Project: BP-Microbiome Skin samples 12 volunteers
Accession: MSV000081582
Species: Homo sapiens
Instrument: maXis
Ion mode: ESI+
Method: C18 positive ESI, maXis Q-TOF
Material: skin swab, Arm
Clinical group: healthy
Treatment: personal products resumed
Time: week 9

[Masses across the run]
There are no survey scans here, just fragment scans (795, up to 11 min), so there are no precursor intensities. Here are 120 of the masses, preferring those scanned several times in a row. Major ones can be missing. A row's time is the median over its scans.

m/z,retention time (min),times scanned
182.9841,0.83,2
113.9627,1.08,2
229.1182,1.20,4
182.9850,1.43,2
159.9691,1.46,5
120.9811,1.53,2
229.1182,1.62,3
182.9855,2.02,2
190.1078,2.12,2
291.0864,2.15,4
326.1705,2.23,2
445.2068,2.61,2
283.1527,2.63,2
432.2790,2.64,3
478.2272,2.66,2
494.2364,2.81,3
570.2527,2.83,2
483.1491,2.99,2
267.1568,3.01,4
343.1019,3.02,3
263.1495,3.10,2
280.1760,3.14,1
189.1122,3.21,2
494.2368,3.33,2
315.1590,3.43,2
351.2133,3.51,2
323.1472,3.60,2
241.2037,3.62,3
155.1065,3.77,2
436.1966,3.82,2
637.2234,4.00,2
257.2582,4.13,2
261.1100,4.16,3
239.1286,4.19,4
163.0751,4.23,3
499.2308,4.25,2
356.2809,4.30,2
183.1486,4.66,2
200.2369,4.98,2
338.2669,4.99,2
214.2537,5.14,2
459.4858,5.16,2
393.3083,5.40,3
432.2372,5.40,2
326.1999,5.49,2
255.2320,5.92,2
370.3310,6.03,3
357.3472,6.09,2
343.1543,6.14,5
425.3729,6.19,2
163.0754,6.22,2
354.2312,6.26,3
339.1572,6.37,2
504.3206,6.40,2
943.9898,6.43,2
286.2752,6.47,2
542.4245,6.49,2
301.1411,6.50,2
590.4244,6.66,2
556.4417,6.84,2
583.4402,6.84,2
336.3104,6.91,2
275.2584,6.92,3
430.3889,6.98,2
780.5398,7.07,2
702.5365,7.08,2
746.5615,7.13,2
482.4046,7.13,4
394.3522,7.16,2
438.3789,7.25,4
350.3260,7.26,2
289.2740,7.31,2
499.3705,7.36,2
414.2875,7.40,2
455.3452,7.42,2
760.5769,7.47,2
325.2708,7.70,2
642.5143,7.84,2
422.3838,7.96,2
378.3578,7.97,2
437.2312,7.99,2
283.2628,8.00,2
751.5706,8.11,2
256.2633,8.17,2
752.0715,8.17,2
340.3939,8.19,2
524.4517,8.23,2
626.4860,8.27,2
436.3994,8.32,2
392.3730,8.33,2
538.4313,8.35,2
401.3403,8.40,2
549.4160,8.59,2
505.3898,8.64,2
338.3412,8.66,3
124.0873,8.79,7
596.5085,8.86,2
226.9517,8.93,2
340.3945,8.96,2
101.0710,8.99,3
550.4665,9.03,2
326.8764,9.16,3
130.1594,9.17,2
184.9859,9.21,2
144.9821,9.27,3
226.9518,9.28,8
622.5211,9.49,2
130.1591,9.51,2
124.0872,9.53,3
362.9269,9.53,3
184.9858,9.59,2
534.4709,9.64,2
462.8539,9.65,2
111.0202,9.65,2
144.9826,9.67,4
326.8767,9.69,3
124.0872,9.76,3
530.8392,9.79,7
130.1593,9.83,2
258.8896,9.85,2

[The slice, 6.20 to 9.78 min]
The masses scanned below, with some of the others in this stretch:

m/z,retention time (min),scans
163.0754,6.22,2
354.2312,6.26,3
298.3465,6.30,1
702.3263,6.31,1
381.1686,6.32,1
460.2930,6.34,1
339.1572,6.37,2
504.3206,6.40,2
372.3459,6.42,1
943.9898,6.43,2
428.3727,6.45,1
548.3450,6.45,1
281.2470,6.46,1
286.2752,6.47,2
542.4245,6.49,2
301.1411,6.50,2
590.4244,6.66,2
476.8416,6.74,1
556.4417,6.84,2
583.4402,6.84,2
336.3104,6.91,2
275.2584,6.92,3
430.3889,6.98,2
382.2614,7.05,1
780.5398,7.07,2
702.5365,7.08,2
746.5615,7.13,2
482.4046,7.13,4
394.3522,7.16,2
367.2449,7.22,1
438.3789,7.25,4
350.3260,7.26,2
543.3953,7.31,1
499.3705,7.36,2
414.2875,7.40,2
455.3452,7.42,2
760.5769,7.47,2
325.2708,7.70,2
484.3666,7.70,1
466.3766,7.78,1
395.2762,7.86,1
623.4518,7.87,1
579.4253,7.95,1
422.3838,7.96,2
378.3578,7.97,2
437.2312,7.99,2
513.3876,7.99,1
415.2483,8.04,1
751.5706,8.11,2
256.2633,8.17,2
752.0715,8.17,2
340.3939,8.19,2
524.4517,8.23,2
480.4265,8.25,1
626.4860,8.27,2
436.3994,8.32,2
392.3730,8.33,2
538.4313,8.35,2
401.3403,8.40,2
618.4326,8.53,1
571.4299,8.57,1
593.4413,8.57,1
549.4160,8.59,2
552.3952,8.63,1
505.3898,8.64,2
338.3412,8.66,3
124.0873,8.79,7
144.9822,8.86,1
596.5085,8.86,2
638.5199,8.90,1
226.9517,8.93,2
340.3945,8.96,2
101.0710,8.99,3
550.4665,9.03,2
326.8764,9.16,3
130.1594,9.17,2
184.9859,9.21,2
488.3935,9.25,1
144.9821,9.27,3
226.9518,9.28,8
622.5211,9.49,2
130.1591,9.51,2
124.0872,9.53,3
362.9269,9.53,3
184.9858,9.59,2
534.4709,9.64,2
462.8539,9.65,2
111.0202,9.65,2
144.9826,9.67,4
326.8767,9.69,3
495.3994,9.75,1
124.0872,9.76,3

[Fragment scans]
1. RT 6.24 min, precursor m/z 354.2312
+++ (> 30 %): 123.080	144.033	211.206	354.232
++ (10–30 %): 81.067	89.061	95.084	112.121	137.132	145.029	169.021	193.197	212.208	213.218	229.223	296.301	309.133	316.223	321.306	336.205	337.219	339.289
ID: By mass alone: 89.061 C4H9O2+. Commonly read as 89.061 (polyethylene glycol unit), though other structures fit.

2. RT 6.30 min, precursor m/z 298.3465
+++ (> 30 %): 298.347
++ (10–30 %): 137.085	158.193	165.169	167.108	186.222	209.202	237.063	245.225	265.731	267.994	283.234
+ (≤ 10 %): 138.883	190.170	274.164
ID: Ion formula probably C20H44N+. This scan alone may not settle the call. Some main peaks are unassigned, so the spectrum may be mixed.

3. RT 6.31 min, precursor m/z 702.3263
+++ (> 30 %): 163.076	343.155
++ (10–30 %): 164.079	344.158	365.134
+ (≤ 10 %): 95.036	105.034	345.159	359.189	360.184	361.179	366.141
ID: Ion C40H48NO10+, likely [2M+NH4]+ of C20H22O5; structure open. This ion alone may not settle the call. (p = 0.77).
Fragment ions: 105.034: C7H5O+; 163.076: C10H11O2+; 343.155: C20H23O5+; 359.189: C14H31O10+; 360.184: C13H30NO10+; 361.179: C24H25O3+; 365.134: C29H17+; 366.141: C14H24NO10+

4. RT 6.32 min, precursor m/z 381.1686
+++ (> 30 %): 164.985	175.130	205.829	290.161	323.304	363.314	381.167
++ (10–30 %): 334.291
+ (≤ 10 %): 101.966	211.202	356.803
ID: Ion formula probably C21H26NaO5+. This ion alone may not settle the call.

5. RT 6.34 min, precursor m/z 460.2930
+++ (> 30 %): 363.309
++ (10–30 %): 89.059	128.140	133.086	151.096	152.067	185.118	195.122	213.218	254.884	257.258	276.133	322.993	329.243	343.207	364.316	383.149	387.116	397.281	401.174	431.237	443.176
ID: The ion is C20H46NO8S+. This scan alone may not settle the call.

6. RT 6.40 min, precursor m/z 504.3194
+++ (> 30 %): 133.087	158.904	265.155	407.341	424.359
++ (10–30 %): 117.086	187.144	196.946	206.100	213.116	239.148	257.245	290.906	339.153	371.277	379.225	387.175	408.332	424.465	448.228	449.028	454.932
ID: Ion formula probably C22H50NO9S+. This scan alone may not settle the call. Some main peaks are unassigned, so the spectrum may be mixed.

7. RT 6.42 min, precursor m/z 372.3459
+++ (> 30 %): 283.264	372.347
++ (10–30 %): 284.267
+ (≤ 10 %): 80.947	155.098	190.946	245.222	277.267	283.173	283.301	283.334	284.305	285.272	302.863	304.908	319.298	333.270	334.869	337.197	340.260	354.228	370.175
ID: Ion formula probably C22H46NO3+. This scan alone may not settle the call. (p = 0.82).
Fragment ions: 283.264: C18H35O2+ (loss of C4H11NO); 283.301: C19H39O+ (loss of C3H7NO2); 283.334: C20H43+ (loss of C2H3NO3); 319.298: C22H39O+ (loss of 2 H2O + NH3); 372.347: C22H46NO3+ (precursor)

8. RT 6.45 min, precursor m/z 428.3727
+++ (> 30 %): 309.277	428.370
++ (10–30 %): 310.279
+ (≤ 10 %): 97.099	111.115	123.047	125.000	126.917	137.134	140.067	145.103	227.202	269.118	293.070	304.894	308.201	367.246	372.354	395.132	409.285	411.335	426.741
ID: Ion formula probably C25H50NO4+. (p = 0.81).
Fragment ions: 227.202: C14H27O2+; 309.277: C20H37O2+; 428.370: C25H50NO4+ (precursor)

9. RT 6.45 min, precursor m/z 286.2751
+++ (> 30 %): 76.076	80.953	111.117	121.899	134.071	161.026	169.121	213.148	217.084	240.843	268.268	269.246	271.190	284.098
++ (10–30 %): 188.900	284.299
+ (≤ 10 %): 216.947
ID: By mass alone: 111.117 C8H15+, 76.076 C3H10NO+.

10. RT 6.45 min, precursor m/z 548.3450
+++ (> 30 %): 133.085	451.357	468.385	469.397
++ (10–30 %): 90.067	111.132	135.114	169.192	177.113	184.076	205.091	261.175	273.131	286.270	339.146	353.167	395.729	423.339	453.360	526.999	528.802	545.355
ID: Ion formula probably C24H54NO10S+. This scan alone may not settle the call. Some main peaks are unassigned, so the spectrum may be mixed.

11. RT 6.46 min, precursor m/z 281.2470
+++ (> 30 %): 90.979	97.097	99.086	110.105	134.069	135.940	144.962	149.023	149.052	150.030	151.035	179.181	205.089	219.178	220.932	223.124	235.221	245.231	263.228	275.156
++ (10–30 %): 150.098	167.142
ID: The ion is C18H33O2+. This scan alone may not settle the call. Some main peaks are unassigned, so the spectrum may be mixed.

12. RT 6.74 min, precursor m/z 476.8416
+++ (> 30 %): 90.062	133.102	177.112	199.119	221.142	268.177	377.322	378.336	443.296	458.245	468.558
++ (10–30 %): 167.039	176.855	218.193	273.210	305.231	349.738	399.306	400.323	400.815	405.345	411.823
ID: By mass alone: 133.102 C10H13+.

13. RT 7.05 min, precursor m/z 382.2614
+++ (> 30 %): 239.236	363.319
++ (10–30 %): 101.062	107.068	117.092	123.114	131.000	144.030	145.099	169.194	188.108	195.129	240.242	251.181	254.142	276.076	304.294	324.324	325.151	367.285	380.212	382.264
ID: By mass alone: 169.194 C12H25+, 117.092 C6H13O2+.

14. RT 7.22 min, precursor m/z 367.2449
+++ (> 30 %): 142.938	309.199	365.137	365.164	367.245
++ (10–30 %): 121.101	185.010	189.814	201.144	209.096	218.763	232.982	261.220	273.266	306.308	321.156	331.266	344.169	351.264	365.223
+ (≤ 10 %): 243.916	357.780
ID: Mass differences fit HCl to 331.266. By mass alone: 121.101 C9H13+.

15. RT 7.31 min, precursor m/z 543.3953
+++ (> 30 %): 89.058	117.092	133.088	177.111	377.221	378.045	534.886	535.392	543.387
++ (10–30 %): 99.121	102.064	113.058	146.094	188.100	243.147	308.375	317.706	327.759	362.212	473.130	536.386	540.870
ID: By mass alone: 117.092 C6H13O2+, 89.058 C4H9O2+. Commonly read as 89.058 (polyethylene glycol unit), though other structures fit.

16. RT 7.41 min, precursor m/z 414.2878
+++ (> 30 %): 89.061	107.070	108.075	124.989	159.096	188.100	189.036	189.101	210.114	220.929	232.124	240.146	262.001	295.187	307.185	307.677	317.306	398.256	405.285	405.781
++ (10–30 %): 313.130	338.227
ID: By mass alone: 107.070 C4H11O3+.

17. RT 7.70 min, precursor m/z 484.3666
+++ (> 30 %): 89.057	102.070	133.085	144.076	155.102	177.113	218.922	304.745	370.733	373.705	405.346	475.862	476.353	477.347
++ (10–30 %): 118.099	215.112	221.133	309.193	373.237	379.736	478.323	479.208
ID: By mass alone: 144.076 C5H10N3O2+.

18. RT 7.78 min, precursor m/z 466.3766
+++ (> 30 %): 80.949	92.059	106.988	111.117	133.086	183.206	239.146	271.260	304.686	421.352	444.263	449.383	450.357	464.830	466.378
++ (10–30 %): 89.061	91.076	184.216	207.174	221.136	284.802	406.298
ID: Ion formula probably C24H52NO7+. The call may need more than this one scan. Some main peaks are unassigned, so the spectrum may be mixed.

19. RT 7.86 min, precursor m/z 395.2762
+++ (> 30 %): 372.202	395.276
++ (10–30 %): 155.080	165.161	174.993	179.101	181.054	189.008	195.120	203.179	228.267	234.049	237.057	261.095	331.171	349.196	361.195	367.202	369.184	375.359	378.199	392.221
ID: Ion formula probably C21H40NaO5+. This ion alone may not settle the call. Some main peaks are unassigned, so the spectrum may be mixed.

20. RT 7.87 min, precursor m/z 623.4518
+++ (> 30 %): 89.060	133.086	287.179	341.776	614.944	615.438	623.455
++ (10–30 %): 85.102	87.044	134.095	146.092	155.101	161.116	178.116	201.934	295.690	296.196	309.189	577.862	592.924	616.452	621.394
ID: By mass alone: 89.060 C4H9O2+, 87.044 C4H7O2+, 85.102 C6H13+. Commonly read as 89.060 (polyethylene glycol unit), though other structures fit.

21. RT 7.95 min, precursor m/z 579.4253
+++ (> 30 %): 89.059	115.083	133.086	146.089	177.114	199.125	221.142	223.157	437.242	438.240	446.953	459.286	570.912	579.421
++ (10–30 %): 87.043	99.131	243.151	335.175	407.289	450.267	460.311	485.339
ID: By mass alone: 89.059 C4H9O2+, 87.043 C4H7O2+. Commonly read as 89.059 (polyethylene glycol unit), though other structures fit.

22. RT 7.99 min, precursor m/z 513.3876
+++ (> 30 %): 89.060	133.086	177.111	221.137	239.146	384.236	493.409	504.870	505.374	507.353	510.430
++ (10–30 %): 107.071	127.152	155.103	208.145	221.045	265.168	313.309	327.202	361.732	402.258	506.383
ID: By mass alone: 89.060 C4H9O2+. Commonly read as 89.060 (polyethylene glycol unit), though other structures fit.

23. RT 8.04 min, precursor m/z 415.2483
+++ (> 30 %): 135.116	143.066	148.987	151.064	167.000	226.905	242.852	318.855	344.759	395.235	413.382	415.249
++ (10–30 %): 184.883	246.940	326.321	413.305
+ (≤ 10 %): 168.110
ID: Ion formula probably C23H36NaO5+. This ion alone may not settle the call. Some main peaks are unassigned, so the spectrum may be mixed.

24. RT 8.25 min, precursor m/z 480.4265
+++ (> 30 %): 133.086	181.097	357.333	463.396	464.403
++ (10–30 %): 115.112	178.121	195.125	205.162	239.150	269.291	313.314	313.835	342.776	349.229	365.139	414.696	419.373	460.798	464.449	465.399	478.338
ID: Ion formula probably C26H58NO6+.

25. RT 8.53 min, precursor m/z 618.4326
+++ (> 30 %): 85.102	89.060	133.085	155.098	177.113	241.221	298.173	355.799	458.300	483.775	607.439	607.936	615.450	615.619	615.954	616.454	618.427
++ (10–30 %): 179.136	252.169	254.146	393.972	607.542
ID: By mass alone: 89.060 C4H9O2+, 85.102 C6H13+. Commonly read as 89.060 (polyethylene glycol unit), though other structures fit.

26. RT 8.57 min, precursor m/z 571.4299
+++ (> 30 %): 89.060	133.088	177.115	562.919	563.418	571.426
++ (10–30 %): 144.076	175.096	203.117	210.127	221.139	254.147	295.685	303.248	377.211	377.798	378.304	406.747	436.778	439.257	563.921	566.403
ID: By mass alone: 144.076 C5H10N3O2+, 89.060 C4H9O2+. Commonly read as 89.060 (polyethylene glycol unit), though other structures fit.

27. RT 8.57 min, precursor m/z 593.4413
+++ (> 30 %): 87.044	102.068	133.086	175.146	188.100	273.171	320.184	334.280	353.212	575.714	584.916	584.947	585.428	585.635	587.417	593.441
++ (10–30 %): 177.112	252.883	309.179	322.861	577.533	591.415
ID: By mass alone: 87.044 C4H7O2+.

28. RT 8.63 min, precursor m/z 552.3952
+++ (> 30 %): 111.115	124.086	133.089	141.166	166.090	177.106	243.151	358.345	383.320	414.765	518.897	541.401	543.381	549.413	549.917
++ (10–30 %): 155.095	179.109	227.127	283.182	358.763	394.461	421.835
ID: No annotation.

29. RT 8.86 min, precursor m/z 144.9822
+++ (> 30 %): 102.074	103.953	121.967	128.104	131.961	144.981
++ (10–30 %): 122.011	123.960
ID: Reads as iron adduct ion (FeC3H7NO2+). (p = 0.95)

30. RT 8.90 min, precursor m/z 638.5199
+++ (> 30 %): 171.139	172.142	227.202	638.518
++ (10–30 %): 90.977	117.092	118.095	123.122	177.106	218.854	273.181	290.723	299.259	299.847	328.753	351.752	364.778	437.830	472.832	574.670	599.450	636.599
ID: By mass alone: 171.139 C10H19O2+, 117.092 C6H13O2+.

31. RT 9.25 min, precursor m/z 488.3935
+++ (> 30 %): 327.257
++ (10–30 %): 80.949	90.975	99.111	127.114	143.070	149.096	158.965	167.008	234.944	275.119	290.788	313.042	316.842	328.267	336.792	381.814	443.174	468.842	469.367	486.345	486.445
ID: Ion formula probably C27H54NO6+. This scan alone may not settle the call. Some main peaks are unassigned, so the spectrum may be mixed.

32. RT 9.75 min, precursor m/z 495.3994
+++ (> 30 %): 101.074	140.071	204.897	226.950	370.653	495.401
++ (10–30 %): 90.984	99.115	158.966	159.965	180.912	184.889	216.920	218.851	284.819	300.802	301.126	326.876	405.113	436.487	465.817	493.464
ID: By mass alone: 99.115 C7H15+.

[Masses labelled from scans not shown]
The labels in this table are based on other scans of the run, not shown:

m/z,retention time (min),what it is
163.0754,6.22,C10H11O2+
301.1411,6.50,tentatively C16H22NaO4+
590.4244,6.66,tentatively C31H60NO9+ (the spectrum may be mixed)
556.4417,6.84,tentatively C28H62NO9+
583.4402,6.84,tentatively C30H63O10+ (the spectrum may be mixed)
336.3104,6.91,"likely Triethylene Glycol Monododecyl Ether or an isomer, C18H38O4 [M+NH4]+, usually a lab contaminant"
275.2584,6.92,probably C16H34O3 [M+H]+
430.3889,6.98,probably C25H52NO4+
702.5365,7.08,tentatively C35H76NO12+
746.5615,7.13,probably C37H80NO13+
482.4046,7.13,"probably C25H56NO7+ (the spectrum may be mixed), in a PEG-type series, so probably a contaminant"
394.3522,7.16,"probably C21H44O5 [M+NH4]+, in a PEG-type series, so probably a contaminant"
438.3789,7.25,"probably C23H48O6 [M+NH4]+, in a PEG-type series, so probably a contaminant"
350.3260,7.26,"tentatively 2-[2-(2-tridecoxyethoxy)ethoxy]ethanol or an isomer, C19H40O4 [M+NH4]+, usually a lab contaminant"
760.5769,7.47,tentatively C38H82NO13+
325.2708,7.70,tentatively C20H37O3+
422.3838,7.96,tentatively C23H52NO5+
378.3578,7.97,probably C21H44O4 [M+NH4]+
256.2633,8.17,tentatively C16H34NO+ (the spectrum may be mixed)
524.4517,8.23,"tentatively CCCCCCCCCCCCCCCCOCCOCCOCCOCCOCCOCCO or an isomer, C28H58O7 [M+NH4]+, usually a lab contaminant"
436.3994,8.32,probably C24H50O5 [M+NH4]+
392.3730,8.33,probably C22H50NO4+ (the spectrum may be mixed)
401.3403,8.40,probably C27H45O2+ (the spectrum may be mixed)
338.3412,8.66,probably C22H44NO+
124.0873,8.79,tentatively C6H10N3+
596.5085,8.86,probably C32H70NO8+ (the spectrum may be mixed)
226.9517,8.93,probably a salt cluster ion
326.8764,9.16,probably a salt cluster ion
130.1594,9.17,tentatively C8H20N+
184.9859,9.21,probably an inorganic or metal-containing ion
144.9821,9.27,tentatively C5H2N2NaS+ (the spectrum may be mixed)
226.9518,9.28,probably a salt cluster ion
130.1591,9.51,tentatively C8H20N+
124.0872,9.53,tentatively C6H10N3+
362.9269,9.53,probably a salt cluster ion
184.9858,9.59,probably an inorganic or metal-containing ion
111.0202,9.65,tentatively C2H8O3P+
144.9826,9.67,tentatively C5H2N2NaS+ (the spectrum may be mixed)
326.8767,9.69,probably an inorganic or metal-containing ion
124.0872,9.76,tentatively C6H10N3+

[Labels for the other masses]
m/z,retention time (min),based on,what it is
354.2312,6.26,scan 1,unassigned
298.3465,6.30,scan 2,tentatively C20H44N+ (the spectrum may be mixed)
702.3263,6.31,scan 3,probably C20H22O5 [2M+NH4]+
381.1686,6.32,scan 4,tentatively C21H26NaO5+
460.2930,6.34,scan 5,probably C20H46NO8S+
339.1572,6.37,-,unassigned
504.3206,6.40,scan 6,tentatively C22H50NO9S+ (the spectrum may be mixed)
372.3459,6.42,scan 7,tentatively C22H46NO3+
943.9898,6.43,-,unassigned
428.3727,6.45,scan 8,tentatively C25H50NO4+
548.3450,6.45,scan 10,tentatively C24H54NO10S+ (the spectrum may be mixed)
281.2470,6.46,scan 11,probably C18H33O2+ (the spectrum may be mixed)
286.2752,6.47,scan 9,unassigned
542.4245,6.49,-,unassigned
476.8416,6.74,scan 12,unassigned
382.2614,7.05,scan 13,unassigned
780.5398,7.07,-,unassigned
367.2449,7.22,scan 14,unassigned
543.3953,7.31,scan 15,unassigned
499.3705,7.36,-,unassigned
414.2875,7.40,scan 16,unassigned
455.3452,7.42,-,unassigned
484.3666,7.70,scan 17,unassigned
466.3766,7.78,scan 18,tentatively C24H52NO7+ (the spectrum may be mixed)
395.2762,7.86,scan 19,tentatively C21H40NaO5+ (the spectrum may be mixed)
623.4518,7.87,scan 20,unassigned
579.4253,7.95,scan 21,unassigned
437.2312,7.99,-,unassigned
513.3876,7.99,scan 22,unassigned
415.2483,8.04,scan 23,tentatively C23H36NaO5+ (the spectrum may be mixed)
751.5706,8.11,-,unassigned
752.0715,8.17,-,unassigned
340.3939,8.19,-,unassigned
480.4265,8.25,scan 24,tentatively C26H58NO6+
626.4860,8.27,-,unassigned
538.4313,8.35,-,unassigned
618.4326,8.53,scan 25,unassigned
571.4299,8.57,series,"likely an ethoxylated polymer, in a series 44.026 Da apart in neutral mass"
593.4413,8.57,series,"likely an ethoxylated polymer, in a series 44.026 Da apart in neutral mass"
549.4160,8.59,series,"likely an ethoxylated polymer, in a series 44.026 Da apart in neutral mass"
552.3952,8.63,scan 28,unassigned
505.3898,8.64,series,"likely an ethoxylated polymer, in a series 44.026 Da apart in neutral mass"
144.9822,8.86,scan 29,probably an iron adduct ion
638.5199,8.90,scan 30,unassigned
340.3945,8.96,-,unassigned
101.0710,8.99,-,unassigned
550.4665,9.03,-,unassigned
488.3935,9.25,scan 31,tentatively C27H54NO6+ (the spectrum may be mixed)
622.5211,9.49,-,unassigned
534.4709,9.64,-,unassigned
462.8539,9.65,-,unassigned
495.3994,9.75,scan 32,unassigned